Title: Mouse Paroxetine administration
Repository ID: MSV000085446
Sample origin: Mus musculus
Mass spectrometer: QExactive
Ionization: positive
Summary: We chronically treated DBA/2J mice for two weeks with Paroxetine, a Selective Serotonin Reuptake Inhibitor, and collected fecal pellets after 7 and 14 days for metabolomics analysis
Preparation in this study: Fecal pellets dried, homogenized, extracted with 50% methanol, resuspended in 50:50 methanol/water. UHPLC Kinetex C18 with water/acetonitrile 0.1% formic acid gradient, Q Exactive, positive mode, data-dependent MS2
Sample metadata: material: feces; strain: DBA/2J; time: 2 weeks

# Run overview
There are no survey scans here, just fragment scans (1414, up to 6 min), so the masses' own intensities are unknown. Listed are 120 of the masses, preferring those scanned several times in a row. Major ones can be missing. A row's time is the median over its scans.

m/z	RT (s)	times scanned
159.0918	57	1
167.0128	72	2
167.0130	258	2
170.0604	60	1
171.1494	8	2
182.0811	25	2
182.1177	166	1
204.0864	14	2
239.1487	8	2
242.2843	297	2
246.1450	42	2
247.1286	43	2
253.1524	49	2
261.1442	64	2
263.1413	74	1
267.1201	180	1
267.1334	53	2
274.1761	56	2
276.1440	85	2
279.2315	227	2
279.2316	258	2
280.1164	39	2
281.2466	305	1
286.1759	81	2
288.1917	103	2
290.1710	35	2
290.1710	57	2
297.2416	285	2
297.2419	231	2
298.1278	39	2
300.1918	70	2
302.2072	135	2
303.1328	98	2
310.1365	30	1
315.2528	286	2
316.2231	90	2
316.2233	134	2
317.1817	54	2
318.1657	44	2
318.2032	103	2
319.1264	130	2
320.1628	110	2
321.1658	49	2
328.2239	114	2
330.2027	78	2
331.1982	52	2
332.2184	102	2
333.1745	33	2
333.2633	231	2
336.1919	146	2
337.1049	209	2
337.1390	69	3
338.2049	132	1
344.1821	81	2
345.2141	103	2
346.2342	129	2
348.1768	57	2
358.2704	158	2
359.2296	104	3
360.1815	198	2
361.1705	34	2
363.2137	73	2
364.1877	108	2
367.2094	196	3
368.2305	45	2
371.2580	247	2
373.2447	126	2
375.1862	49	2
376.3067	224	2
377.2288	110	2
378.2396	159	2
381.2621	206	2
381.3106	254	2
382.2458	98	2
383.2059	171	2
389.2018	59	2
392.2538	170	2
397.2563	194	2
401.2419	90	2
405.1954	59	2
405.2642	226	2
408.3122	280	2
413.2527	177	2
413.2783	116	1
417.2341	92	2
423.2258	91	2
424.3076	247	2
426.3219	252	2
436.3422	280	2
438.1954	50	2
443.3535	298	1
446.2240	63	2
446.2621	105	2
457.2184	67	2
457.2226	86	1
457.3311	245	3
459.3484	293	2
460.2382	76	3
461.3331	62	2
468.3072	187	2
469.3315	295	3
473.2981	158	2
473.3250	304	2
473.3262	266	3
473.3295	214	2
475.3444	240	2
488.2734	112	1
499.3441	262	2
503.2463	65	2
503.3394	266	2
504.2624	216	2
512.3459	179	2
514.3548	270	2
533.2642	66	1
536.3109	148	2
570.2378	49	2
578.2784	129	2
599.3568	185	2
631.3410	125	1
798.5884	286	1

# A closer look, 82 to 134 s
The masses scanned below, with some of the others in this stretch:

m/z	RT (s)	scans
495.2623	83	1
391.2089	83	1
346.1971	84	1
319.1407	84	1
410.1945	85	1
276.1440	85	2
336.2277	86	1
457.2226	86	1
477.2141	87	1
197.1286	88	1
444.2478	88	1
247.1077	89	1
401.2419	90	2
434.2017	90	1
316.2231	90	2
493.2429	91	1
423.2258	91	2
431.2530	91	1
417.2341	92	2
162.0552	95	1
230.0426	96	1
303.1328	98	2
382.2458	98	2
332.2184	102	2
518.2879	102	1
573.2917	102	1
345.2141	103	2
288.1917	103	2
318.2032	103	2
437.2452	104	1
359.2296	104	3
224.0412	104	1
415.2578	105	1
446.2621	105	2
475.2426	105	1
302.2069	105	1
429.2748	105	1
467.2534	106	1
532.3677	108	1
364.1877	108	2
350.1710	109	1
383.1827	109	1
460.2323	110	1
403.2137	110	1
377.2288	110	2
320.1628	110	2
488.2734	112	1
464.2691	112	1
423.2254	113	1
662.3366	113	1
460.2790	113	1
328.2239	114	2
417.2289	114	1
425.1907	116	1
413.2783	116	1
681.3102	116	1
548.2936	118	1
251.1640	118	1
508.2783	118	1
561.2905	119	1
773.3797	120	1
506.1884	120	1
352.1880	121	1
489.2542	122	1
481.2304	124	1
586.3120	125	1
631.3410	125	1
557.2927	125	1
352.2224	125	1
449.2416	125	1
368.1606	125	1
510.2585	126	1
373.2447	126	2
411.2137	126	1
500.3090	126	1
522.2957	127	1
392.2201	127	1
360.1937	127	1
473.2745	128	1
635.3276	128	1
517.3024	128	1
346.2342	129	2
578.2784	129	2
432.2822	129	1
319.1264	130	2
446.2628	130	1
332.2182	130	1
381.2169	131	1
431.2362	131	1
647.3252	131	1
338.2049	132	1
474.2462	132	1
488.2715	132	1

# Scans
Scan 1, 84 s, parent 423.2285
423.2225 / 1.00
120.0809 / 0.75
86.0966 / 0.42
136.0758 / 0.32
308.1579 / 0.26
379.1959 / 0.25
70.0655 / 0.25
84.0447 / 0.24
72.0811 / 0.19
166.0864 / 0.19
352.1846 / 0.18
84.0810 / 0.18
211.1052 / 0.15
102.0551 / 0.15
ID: Low-mass fragments fit 102.0551 C4H8NO2+, 86.0966 C5H12N+, 84.0810 C5H10N+, 84.0447 C4H6NO+, 72.0811 C4H10N+, 70.0655 C4H8N+. Often a marker: 86.0966 (leucine or isoleucine immonium), 84.0810 (lysine or pipecolate immonium), 84.0447 (glutamate or glutamine fragment); isomers are possible.

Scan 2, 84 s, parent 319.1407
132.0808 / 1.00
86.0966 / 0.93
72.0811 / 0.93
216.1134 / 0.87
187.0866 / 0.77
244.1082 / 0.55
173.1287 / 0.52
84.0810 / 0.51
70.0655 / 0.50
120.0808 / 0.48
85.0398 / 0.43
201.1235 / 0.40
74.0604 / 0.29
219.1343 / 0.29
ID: Tentatively NCC(=O)NC(Cc1c[nH]c2ccccc12)C(=O)NCC(=O)O or a related isomer (C15H18N4O4, [M+H]+).
Assigned peaks: 244.1082 = C13H14N3O2+; 216.1134 = C12H14N3O+; 187.0866 = C11H11N2O+; 132.0808 = C9H10N+; 86.0966 = C5H12N+; 85.0398 = C3H5N2O+; 84.0810 = C5H10N+; 74.0604 = C3H8NO+; 72.0811 = C4H10N+; 70.0655 = C4H8N+

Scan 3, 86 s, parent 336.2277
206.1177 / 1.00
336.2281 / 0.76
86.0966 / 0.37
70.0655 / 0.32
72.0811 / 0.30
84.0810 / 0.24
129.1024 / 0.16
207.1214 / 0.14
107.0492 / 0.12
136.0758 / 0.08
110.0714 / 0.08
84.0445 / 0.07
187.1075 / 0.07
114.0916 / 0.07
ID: Likely formula C18H29N3O3 ([M+H]+, ion C18H30N3O3+).
Assigned peaks: 336.2281 = C18H30N3O3+ (precursor); 206.1177 = C12H16NO2+; 187.1075 = C8H15N2O3+; 136.0758 = C8H10NO+; 129.1024 = C6H13N2O+; 114.0916 = C6H12NO+; 110.0714 = C5H8N3+; 107.0492 = C7H7O+; 86.0966 = C5H12N+; 84.0810 = C5H10N+; 84.0445 = C4H6NO+; 72.0811 = C4H10N+; 70.0655 = C4H8N+
Candidates for C18H29N3O3 [M+H]+, with the chance of each: CC(=O)NCCCCNCCCNC(=O)CCc1ccc(O)cc1 (in silico) (15%); CC(=O)NCCCNCCCCNC(=O)CCc1ccc(O)cc1 (in silico) (3%); something else (82%)

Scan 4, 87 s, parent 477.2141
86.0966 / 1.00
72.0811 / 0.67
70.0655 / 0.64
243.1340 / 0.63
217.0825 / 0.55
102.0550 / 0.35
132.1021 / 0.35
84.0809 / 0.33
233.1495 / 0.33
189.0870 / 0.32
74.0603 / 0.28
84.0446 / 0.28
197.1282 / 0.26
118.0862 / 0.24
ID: Low-mass fragments fit 118.0862 C5H12NO2+, 102.0550 C4H8NO2+, 86.0966 C5H12N+, 84.0809 C5H10N+, 84.0446 C4H6NO+, 74.0603 C3H8NO+, 72.0811 C4H10N+, 70.0655 C4H8N+. Often a marker: 86.0966 (leucine or isoleucine immonium), 84.0809 (lysine or pipecolate immonium), 84.0446 (glutamate or glutamine fragment); isomers are possible.

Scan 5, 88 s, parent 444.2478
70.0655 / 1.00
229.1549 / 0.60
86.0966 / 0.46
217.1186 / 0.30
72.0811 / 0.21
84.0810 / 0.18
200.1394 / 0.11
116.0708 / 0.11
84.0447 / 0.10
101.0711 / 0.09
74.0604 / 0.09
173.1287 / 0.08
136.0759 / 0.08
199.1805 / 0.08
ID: Low-mass fragments fit 116.0708 C5H10NO2+, 101.0711 C4H9N2O+, 86.0966 C5H12N+, 84.0810 C5H10N+, 84.0447 C4H6NO+, 74.0604 C3H8NO+, 72.0811 C4H10N+, 70.0655 C4H8N+. Often a marker: 86.0966 (leucine or isoleucine immonium), 84.0810 (lysine or pipecolate immonium), 70.0655 (proline immonium); isomers are possible.

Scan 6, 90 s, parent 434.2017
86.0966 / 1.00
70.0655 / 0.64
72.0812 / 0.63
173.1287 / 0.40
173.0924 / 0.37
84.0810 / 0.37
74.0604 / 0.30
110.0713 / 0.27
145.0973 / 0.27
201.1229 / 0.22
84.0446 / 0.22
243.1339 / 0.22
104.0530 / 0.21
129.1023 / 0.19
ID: Low-mass fragments fit 86.0966 C5H12N+, 84.0810 C5H10N+, 84.0446 C4H6NO+, 74.0604 C3H8NO+, 72.0812 C4H10N+, 70.0655 C4H8N+. Often a marker: 86.0966 (leucine or isoleucine immonium), 84.0810 (lysine or pipecolate immonium), 84.0446 (glutamate or glutamine fragment); isomers are possible.

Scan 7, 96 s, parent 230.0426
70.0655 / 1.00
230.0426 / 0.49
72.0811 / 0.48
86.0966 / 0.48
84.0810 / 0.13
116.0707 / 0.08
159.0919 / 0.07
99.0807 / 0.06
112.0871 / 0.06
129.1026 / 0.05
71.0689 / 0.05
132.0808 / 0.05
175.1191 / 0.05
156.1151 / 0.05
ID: The ion is C10H9NNaO4+. This ion alone may not settle the call.

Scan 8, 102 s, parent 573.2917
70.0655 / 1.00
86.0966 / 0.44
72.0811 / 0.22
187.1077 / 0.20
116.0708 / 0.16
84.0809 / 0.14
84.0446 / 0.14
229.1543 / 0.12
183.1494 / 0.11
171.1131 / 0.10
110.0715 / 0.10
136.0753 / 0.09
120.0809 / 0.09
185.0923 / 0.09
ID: Low-mass fragments fit 116.0708 C5H10NO2+, 86.0966 C5H12N+, 84.0809 C5H10N+, 84.0446 C4H6NO+, 72.0811 C4H10N+, 70.0655 C4H8N+. Often a marker: 86.0966 (leucine or isoleucine immonium), 70.0655 (proline immonium); isomers are possible.

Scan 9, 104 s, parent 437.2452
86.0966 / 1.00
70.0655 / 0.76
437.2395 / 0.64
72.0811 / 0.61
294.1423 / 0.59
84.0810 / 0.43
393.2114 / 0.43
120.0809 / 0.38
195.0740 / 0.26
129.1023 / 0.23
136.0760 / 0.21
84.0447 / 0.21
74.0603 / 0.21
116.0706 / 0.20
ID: Low-mass fragments fit 116.0706 C5H10NO2+, 86.0966 C5H12N+, 84.0810 C5H10N+, 84.0447 C4H6NO+, 74.0603 C3H8NO+, 72.0811 C4H10N+, 70.0655 C4H8N+. Often a marker: 86.0966 (leucine or isoleucine immonium), 84.0810 (lysine or pipecolate immonium), 84.0447 (glutamate or glutamine fragment); isomers are possible.

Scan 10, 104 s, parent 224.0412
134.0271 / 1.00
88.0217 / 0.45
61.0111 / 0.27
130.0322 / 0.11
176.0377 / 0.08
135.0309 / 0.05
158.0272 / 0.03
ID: Tentatively 2-acetamido-3-(methylsulfanylmethylsulfanyl)propanoic acid, CSCSCC(NC(C)=O)C(=O)O (C7H13NO3S2, [M+H]+). Likely class: Carboxylic acids and derivatives.
Assigned peaks: 176.0377 = C6H10NO3S+; 134.0271 = C4H8NO2S+; 130.0322 = C5H8NOS+; 88.0217 = C3H6NS+; 61.0111 = C2H5S+
Candidates for C7H13NO3S2 [M+H]+, with the chance of each: 2-acetamido-3-(methylsulfanylmethylsulfanyl)propanoic acid, CSCSCC(NC(C)=O)C(=O)O (68%); something else (32%)

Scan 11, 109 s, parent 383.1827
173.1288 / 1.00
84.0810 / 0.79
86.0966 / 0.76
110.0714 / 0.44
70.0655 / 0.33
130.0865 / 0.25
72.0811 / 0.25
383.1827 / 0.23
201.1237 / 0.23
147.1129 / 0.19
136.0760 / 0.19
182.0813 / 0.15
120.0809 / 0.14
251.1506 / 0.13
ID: Best ion formula, uncertain: C18H27N2O7+.
Assigned peaks: 383.1827 = C18H27N2O7+ (precursor); 251.1506 = C11H23O6+; 201.1237 = C9H17N2O3+; 182.0813 = C9H12NO3+; 173.1288 = C8H17N2O2+; 147.1129 = C6H15N2O2+; 136.0760 = C8H10NO+; 130.0865 = C6H12NO2+; 86.0966 = C5H12N+; 84.0810 = C5H10N+; 72.0811 = C4H10N+; 70.0655 = C4H8N+

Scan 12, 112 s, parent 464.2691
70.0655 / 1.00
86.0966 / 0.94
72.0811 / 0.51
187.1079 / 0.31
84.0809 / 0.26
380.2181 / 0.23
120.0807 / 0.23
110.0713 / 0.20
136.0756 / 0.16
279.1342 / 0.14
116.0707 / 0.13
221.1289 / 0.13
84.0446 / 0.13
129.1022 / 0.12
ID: Low-mass fragments fit 116.0707 C5H10NO2+, 86.0966 C5H12N+, 84.0809 C5H10N+, 84.0446 C4H6NO+, 72.0811 C4H10N+, 70.0655 C4H8N+. Often a marker: 86.0966 (leucine or isoleucine immonium), 84.0809 (lysine or pipecolate immonium), 70.0655 (proline immonium); isomers are possible.

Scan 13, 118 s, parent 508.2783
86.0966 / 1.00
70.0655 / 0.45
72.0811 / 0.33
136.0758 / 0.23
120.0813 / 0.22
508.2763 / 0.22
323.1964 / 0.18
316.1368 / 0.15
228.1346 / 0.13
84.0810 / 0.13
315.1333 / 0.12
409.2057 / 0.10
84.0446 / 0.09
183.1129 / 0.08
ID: Low-mass fragments fit 86.0966 C5H12N+, 84.0810 C5H10N+, 84.0446 C4H6NO+, 72.0811 C4H10N+, 70.0655 C4H8N+. Often a marker: 86.0966 (leucine or isoleucine immonium), 70.0655 (proline immonium); isomers are possible.

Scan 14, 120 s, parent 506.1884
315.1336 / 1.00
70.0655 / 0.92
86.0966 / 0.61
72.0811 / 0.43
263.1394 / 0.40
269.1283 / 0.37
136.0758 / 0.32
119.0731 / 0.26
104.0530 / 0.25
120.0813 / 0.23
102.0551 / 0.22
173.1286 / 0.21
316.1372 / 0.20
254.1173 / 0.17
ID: Low-mass fragments fit 102.0551 C4H8NO2+, 86.0966 C5H12N+, 72.0811 C4H10N+, 70.0655 C4H8N+. Often a marker: 86.0966 (leucine or isoleucine immonium), 70.0655 (proline immonium); isomers are possible.

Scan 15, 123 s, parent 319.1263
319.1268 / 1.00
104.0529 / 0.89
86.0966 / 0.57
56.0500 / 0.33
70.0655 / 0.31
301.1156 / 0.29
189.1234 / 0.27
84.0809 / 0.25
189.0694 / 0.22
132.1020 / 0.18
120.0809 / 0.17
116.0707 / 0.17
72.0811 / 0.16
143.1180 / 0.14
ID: Likely formula C14H20N2O5 ([M+Na]+, ion C14H20N2NaO5+). A better scan would help confirm this.
Assigned peaks: 319.1268 = C14H20N2NaO5+ (precursor); 301.1156 = C14H18N2NaO4+; 189.1234 = C8H17N2O3+; 143.1180 = C7H15N2O+; 132.1020 = C6H14NO2+; 116.0707 = C5H10NO2+; 86.0966 = C5H12N+; 84.0809 = C5H10N+; 72.0811 = C4H10N+; 70.0655 = C4H8N+; 56.0500 = C3H6N+
Candidates for C14H20N2O5 [M+Na]+, with the chance of each: CC(=O)NC(CCCCn1c(C=O)ccc1CO)C(=O)O (in silico) (16%); CC=CC1CC(C(=O)O)N2C(=O)CC(O)C(NC(C)=O)C12 (5%); something else (79%)

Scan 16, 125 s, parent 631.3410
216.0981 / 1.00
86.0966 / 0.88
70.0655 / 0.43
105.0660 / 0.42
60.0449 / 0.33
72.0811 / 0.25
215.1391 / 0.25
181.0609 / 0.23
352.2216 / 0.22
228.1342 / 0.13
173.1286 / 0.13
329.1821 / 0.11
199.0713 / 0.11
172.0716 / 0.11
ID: Best ion formula, uncertain: C26H47N8O10+.
Assigned peaks: 228.1342 = C10H18N3O3+; 215.1391 = C10H19N2O3+; 199.0713 = C8H11N2O4+; 181.0609 = C8H9N2O3+; 173.1286 = C8H17N2O2+; 172.0716 = C6H10N3O3+; 105.0660 = C3H9N2O2+; 86.0966 = C5H12N+; 72.0811 = C4H10N+; 70.0655 = C4H8N+; 60.0449 = C2H6NO+

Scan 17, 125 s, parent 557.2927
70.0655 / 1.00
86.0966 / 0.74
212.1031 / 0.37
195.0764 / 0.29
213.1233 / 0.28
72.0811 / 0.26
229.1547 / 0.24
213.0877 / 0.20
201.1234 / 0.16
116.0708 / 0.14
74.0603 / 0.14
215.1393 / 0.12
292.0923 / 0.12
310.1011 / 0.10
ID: Likely formula C24H40N6O9 ([M+H]+, ion C24H41N6O9+).
Assigned peaks: 292.0923 = C13H14N3O5+; 229.1547 = C11H21N2O3+; 215.1393 = C10H19N2O3+; 213.1233 = C10H17N2O3+; 212.1031 = C9H14N3O3+; 201.1234 = C9H17N2O3+; 195.0764 = C9H11N2O3+; 116.0708 = C5H10NO2+; 86.0966 = C5H12N+; 74.0603 = C3H8NO+; 72.0811 = C4H10N+; 70.0655 = C4H8N+

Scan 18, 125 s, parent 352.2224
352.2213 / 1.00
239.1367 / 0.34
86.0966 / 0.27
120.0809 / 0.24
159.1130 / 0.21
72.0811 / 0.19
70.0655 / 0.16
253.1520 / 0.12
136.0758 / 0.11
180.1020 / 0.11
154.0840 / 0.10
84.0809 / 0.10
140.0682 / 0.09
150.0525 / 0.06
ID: Likely formula C16H31N3O4 ([M+Na]+, ion C16H31N3NaO4+).
Assigned peaks: 352.2213 = C16H31N3NaO4+ (precursor); 253.1520 = C11H22N2NaO3+; 239.1367 = C10H20N2NaO3+; 180.1020 = C10H14NO2+; 159.1130 = C7H15N2O2+; 154.0840 = C6H13NNaO2+; 150.0525 = C6H9NNaO2+; 140.0682 = C5H11NNaO2+; 136.0758 = C8H10NO+; 86.0966 = C5H12N+; 84.0809 = C5H10N+; 72.0811 = C4H10N+; 70.0655 = C4H8N+
Candidates for C16H31N3O4 [M+Na]+, with the chance of each: Val-Val-Ile, CCC(C)C(NC(=O)C(NC(=O)C(N)C(C)C)C(C)C)C(=O)O (10%); Val-Val-Leu, CC(C)CC(NC(=O)C(NC(=O)C(N)C(C)C)C(C)C)C(=O)O (3%); something else (87%)

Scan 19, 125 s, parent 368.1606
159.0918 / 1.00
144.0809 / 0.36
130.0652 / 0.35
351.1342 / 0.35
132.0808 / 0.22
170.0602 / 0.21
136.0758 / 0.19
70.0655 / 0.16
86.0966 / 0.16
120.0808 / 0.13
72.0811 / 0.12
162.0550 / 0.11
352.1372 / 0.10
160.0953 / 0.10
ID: Tentatively Tryptophyltyrosine, NC(Cc1c[nH]c2ccccc12)C(=O)NC(Cc1ccc(O)cc1)C(=O)O or a related isomer (C20H21N3O4, [M+H]+). Likely class: Carboxylic acids and derivatives.
Assigned peaks: 351.1342 = C20H19N2O4+; 170.0602 = C11H8NO+; 162.0550 = C9H8NO2+; 159.0918 = C10H11N2+; 144.0809 = C10H10N+; 136.0758 = C8H10NO+; 132.0808 = C9H10N+; 130.0652 = C9H8N+; 86.0966 = C5H12N+; 72.0811 = C4H10N+; 70.0655 = C4H8N+

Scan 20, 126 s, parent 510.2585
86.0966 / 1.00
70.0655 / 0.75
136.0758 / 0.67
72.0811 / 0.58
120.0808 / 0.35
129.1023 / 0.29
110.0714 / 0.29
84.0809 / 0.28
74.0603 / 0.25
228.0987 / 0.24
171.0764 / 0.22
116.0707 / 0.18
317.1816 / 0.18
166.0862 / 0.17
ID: Low-mass fragments fit 116.0707 C5H10NO2+, 86.0966 C5H12N+, 84.0809 C5H10N+, 74.0603 C3H8NO+, 72.0811 C4H10N+, 70.0655 C4H8N+. Often a marker: 86.0966 (leucine or isoleucine immonium), 84.0809 (lysine or pipecolate immonium), 70.0655 (proline immonium); isomers are possible.

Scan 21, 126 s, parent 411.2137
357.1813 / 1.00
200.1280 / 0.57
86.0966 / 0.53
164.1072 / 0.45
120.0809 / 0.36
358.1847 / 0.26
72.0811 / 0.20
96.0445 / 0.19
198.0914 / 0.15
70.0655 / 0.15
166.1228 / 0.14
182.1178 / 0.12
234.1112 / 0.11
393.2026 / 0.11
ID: Likely formula C20H30N2O7 ([M+H]+, ion C20H31N2O7+). A better scan would help confirm this.
Assigned peaks: 393.2026 = C20H29N2O6+; 357.1813 = C20H25N2O4+; 234.1112 = C13H16NO3+; 200.1280 = C10H18NO3+; 198.0914 = C13H12NO+; 182.1178 = C10H16NO2+; 166.1228 = C10H16NO+; 164.1072 = C10H14NO+; 96.0445 = C5H6NO+; 86.0966 = C5H12N+; 72.0811 = C4H10N+; 70.0655 = C4H8N+

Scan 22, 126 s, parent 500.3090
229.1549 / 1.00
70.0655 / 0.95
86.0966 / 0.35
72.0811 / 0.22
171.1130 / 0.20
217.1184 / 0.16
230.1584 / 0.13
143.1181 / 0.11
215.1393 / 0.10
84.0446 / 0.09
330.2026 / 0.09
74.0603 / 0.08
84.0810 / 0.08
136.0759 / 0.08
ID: Likely formula C23H41N5O7 ([M+H]+, ion C23H42N5O7+).
Assigned peaks: 330.2026 = C15H28N3O5+; 229.1549 = C11H21N2O3+; 217.1184 = C9H17N2O4+; 215.1393 = C10H19N2O3+; 171.1130 = C8H15N2O2+; 143.1181 = C7H15N2O+; 136.0759 = C8H10NO+; 86.0966 = C5H12N+; 84.0810 = C5H10N+; 84.0446 = C4H6NO+; 74.0603 = C3H8NO+; 72.0811 = C4H10N+; 70.0655 = C4H8N+

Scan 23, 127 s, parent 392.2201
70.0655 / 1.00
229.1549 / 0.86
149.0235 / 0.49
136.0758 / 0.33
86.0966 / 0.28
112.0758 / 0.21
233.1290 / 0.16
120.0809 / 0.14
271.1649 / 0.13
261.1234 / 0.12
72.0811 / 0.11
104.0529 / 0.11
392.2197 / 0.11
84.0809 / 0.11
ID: Tentatively Tyr-Pro-Ile, CCC(C)C(NC(=O)C1CCCN1C(=O)C(N)Cc1ccc(O)cc1)C(=O)O or a related isomer (C20H29N3O5, [M+H]+).
Assigned peaks: 392.2197 = C20H30N3O5+ (precursor); 271.1649 = C13H23N2O4+; 261.1234 = C14H17N2O3+; 233.1290 = C13H17N2O2+; 229.1549 = C11H21N2O3+; 149.0235 = C8H5O3+; 136.0758 = C8H10NO+; 112.0758 = C6H10NO+; 86.0966 = C5H12N+; 84.0809 = C5H10N+; 72.0811 = C4H10N+; 70.0655 = C4H8N+
Candidates for C20H29N3O5 [M+H]+, with the chance of each: Tyr-Pro-Ile, CCC(C)C(NC(=O)C1CCCN1C(=O)C(N)Cc1ccc(O)cc1)C(=O)O (17%); Tyr-Pro-Leu, CC(C)CC(NC(=O)C1CCCN1C(=O)C(N)Cc1ccc(O)cc1)C(=O)O (17%); something else (66%)

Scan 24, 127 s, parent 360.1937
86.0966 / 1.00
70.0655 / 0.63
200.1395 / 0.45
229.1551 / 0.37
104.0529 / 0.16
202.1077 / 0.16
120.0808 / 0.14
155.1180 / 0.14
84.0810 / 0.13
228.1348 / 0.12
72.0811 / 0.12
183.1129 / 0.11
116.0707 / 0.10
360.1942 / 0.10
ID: Tentatively Met-Pro-Ile, CCC(C)C(NC(=O)C1CCCN1C(=O)C(N)CCSC)C(=O)O or a related isomer (C16H29N3O4S, [M+H]+).
Assigned peaks: 360.1942 = C16H30N3O4S+ (precursor); 229.1551 = C11H21N2O3+; 228.1348 = C10H18N3O3+; 202.1077 = C9H16NO4+; 200.1395 = C9H18N3O2+; 183.1129 = C9H15N2O2+; 155.1180 = C8H15N2O+; 116.0707 = C5H10NO2+; 104.0529 = C4H10NS+; 86.0966 = C5H12N+; 84.0810 = C5H10N+; 72.0811 = C4H10N+; 70.0655 = C4H8N+
Candidates for C16H29N3O4S [M+H]+, with the chance of each: Met-Pro-Ile, CCC(C)C(NC(=O)C1CCCN1C(=O)C(N)CCSC)C(=O)O (23%); something else (77%)

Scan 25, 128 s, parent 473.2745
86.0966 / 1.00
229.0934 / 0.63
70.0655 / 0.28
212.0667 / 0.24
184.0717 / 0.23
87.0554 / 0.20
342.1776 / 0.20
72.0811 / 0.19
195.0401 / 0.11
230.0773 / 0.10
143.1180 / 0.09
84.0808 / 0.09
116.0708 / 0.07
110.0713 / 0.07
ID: Likely formula C20H36N6O7 ([M+H]+, ion C20H37N6O7+).
Assigned peaks: 342.1776 = C14H24N5O5+; 230.0773 = C8H12N3O5+; 229.0934 = C8H13N4O4+; 212.0667 = C8H10N3O4+; 195.0401 = C8H7N2O4+; 184.0717 = C7H10N3O3+; 143.1180 = C7H15N2O+; 116.0708 = C5H10NO2+; 110.0713 = C5H8N3+; 87.0554 = C3H7N2O+; 86.0966 = C5H12N+; 84.0808 = C5H10N+; 72.0811 = C4H10N+; 70.0655 = C4H8N+

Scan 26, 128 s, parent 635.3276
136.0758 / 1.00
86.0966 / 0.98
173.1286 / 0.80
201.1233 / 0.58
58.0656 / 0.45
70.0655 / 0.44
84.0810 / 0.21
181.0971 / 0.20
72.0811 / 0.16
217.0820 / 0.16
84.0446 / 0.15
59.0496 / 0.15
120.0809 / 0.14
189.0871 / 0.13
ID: Low-mass fragments fit 86.0966 C5H12N+, 84.0810 C5H10N+, 84.0446 C4H6NO+, 72.0811 C4H10N+, 70.0655 C4H8N+, 59.0496 C3H7O+, 58.0656 C3H8N+. Often a marker: 86.0966 (leucine or isoleucine immonium), 84.0810 (lysine or pipecolate immonium), 84.0446 (glutamate or glutamine fragment); isomers are possible.

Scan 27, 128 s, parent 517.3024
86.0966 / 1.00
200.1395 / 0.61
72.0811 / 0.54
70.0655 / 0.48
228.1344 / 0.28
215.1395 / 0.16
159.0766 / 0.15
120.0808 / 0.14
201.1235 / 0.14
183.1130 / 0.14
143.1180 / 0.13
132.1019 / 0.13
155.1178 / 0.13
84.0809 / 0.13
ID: Low-mass fragments fit 86.0966 C5H12N+, 84.0809 C5H10N+, 72.0811 C4H10N+, 70.0655 C4H8N+. Often a marker: 86.0966 (leucine or isoleucine immonium), 70.0655 (proline immonium); isomers are possible.

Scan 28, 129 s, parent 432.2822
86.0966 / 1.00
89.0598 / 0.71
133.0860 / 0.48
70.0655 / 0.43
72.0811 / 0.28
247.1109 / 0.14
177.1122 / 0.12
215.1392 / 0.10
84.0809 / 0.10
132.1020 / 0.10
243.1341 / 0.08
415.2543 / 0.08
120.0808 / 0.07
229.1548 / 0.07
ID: Best ion formula, uncertain: C18H42NO10+. A better scan would help confirm this.
Assigned peaks: 415.2543 = C18H39O10+; 177.1122 = C8H17O4+; 133.0860 = C6H13O3+; 89.0598 = C4H9O2+

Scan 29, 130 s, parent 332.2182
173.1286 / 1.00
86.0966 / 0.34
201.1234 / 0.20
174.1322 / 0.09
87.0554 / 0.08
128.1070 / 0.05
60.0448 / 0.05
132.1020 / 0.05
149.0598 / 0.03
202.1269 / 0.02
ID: Likely formula C15H29N3O5 ([M+H]+, ion C15H30N3O5+).
Assigned peaks: 201.1234 = C9H17N2O3+; 173.1286 = C8H17N2O2+; 132.1020 = C6H14NO2+; 128.1070 = C7H14NO+; 87.0554 = C3H7N2O+; 86.0966 = C5H12N+; 60.0448 = C2H6NO+
Candidates for C15H29N3O5 [M+H]+, with the chance of each: Ser-Ile-Ile, CCC(C)C(NC(=O)C(NC(=O)C(N)CO)C(C)CC)C(=O)O (16%); Ser-Ile-Leu, CCC(C)C(NC(=O)C(N)CO)C(=O)NC(CC(C)C)C(=O)O (10%); Ser-Leu-Leu, CC(C)CC(NC(=O)C(CC(C)C)NC(=O)C(N)CO)C(=O)O (4%); Ser-Leu-Ile, CCC(C)C(NC(=O)C(CC(C)C)NC(=O)C(N)CO)C(=O)O (4%); something else (66%)

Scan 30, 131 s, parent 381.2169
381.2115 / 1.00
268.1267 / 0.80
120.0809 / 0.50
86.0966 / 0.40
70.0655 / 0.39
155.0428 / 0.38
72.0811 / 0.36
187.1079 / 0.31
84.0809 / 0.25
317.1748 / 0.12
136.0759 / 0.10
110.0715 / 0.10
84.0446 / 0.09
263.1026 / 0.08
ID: Low-mass fragments fit 86.0966 C5H12N+, 84.0809 C5H10N+, 84.0446 C4H6NO+, 72.0811 C4H10N+, 70.0655 C4H8N+. Often a marker: 86.0966 (leucine or isoleucine immonium), 84.0809 (lysine or pipecolate immonium), 70.0655 (proline immonium); isomers are possible. Formula candidates: C23H29N2O3+ 0.41.

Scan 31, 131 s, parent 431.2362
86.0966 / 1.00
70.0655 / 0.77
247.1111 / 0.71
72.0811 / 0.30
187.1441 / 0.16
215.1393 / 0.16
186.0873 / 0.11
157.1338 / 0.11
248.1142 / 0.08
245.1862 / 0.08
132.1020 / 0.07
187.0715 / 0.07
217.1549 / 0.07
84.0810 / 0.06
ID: Low-mass fragments fit 86.0966 C5H12N+, 84.0810 C5H10N+, 72.0811 C4H10N+, 70.0655 C4H8N+. Often a marker: 86.0966 (leucine or isoleucine immonium), 70.0655 (proline immonium); isomers are possible.

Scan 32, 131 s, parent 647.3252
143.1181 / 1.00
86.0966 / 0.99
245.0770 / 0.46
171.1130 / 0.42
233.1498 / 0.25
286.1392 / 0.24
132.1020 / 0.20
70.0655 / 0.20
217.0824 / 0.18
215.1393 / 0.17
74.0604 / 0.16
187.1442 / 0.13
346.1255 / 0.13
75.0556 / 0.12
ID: Likely formula C27H46N6O12 ([M+H]+, ion C27H47N6O12+).
Assigned peaks: 346.1255 = C13H20N3O8+; 286.1392 = C12H20N3O5+; 215.1393 = C10H19N2O3+; 187.1442 = C9H19N2O2+; 171.1130 = C8H15N2O2+; 143.1181 = C7H15N2O+; 132.1020 = C6H14NO2+; 86.0966 = C5H12N+; 75.0556 = C2H7N2O+; 74.0604 = C3H8NO+; 70.0655 = C4H8N+

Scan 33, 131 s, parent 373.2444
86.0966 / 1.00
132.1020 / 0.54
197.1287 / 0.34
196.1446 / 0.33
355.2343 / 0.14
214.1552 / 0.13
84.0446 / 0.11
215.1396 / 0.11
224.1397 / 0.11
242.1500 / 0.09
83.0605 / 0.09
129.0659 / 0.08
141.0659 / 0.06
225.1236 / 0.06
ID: Tentatively Gln-Leu-Ile, CCC(C)C(NC(=O)C(CC(C)C)NC(=O)C(N)CCC(N)=O)C(=O)O or a related isomer (C17H32N4O5, [M+H]+).
Assigned peaks: 355.2343 = C17H31N4O4+; 242.1500 = C11H20N3O3+; 225.1236 = C11H17N2O3+; 224.1397 = C11H18N3O2+; 215.1396 = C10H19N2O3+; 214.1552 = C10H20N3O2+; 197.1287 = C10H17N2O2+; 196.1446 = C10H18N3O+; 141.0659 = C6H9N2O2+; 132.1020 = C6H14NO2+; 129.0659 = C5H9N2O2+; 86.0966 = C5H12N+; 84.0446 = C4H6NO+; 83.0605 = C4H7N2+

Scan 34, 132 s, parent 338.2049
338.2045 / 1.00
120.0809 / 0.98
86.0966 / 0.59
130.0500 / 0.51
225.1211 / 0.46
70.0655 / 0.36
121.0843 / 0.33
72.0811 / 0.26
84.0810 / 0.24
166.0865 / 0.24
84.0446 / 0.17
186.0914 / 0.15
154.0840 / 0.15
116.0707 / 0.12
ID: Likely formula C15H29N3O4 ([M+Na]+, ion C15H29N3NaO4+). A better scan would help confirm this.
Assigned peaks: 338.2045 = C15H29N3NaO4+ (precursor); 225.1211 = C9H18N2NaO3+; 186.0914 = C12H12NO+; 166.0865 = C9H12NO2+; 154.0840 = C6H13NNaO2+; 130.0500 = C5H8NO3+; 116.0707 = C5H10NO2+; 86.0966 = C5H12N+; 84.0810 = C5H10N+; 84.0446 = C4H6NO+; 72.0811 = C4H10N+; 70.0655 = C4H8N+

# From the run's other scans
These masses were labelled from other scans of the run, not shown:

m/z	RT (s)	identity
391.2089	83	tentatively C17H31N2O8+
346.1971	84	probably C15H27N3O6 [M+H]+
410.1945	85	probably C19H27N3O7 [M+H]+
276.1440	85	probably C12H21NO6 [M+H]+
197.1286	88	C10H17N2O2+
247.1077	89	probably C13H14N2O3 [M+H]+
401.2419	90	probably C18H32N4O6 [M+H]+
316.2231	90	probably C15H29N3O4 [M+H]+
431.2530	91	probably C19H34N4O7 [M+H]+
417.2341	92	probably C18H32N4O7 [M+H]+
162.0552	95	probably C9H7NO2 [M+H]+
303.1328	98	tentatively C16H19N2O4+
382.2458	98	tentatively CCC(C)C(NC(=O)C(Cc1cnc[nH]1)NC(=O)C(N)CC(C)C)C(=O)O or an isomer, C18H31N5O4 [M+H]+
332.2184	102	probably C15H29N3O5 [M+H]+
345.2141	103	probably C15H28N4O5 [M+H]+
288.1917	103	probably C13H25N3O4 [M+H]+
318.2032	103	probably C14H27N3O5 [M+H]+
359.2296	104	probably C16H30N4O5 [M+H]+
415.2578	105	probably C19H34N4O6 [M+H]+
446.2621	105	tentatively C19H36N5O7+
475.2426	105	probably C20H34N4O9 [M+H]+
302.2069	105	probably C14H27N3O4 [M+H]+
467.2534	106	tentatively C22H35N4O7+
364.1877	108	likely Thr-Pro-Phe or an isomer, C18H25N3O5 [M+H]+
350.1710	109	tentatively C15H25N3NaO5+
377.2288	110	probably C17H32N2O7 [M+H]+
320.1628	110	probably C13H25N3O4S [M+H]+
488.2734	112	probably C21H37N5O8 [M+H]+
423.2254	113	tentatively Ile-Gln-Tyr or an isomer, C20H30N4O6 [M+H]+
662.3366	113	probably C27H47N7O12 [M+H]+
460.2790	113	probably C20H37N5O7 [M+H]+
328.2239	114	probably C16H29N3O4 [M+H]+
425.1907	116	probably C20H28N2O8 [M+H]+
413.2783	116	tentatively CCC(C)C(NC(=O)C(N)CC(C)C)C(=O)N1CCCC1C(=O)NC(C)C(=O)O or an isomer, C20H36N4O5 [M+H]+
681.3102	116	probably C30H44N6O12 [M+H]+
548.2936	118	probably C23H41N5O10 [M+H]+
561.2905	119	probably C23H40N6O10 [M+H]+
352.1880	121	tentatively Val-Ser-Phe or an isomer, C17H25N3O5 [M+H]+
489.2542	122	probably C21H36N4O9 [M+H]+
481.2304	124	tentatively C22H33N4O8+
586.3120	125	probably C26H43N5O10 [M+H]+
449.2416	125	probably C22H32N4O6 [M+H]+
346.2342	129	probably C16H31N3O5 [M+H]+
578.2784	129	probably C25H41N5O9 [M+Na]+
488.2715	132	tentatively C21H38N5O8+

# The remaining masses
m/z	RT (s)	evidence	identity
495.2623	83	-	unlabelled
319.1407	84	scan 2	tentatively NCC(=O)NC(Cc1c[nH]c2ccccc12)C(=O)NCC(=O)O or an isomer, C15H18N4O4 [M+H]+
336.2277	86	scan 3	probably C18H29N3O3 [M+H]+
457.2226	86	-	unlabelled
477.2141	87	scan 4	unlabelled
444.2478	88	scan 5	unlabelled
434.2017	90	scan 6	unlabelled
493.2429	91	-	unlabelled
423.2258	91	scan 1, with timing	probably [M+Na]+ of the molecule that gives 401.2419 (C18H32N4O6)
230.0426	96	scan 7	probably C10H9NNaO4+
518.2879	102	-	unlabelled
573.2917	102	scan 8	unlabelled
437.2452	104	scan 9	unlabelled
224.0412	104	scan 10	tentatively 2-acetamido-3-(methylsulfanylmethylsulfanyl)propanoic acid, C7H13NO3S2 [M+H]+
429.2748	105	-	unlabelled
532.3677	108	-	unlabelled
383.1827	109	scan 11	tentatively C18H27N2O7+
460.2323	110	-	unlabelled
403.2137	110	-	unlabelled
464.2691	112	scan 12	unlabelled
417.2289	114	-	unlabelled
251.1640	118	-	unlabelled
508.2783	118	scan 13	unlabelled
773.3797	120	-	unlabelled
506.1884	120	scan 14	unlabelled
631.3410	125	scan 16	tentatively C26H47N8O10+
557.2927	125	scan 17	probably C24H40N6O9 [M+H]+
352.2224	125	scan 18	probably C16H31N3O4 [M+Na]+
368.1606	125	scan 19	tentatively Tryptophyltyrosine or an isomer, C20H21N3O4 [M+H]+
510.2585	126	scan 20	unlabelled
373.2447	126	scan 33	tentatively Gln-Leu-Ile or an isomer, C17H32N4O5 [M+H]+
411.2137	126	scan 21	probably C20H30N2O7 [M+H]+
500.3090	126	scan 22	probably C23H41N5O7 [M+H]+
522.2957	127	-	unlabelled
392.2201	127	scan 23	tentatively Tyr-Pro-Ile or an isomer, C20H29N3O5 [M+H]+
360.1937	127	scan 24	tentatively Met-Pro-Ile or an isomer, C16H29N3O4S [M+H]+
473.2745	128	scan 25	probably C20H36N6O7 [M+H]+
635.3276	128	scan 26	unlabelled
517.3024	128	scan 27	unlabelled
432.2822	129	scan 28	tentatively C18H42NO10+
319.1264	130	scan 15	probably C14H20N2O5 [M+Na]+
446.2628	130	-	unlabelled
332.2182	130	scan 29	probably C15H29N3O5 [M+H]+
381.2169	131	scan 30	unlabelled
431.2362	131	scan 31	unlabelled
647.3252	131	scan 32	probably C27H46N6O12 [M+H]+
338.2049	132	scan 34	probably C15H29N3O4 [M+Na]+
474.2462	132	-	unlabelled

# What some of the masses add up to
- At 90 s, 2 masses probably come from one molecule, C18H32N4O6: 401.2419 [M+H]+ and 423.2258 [M+Na]+.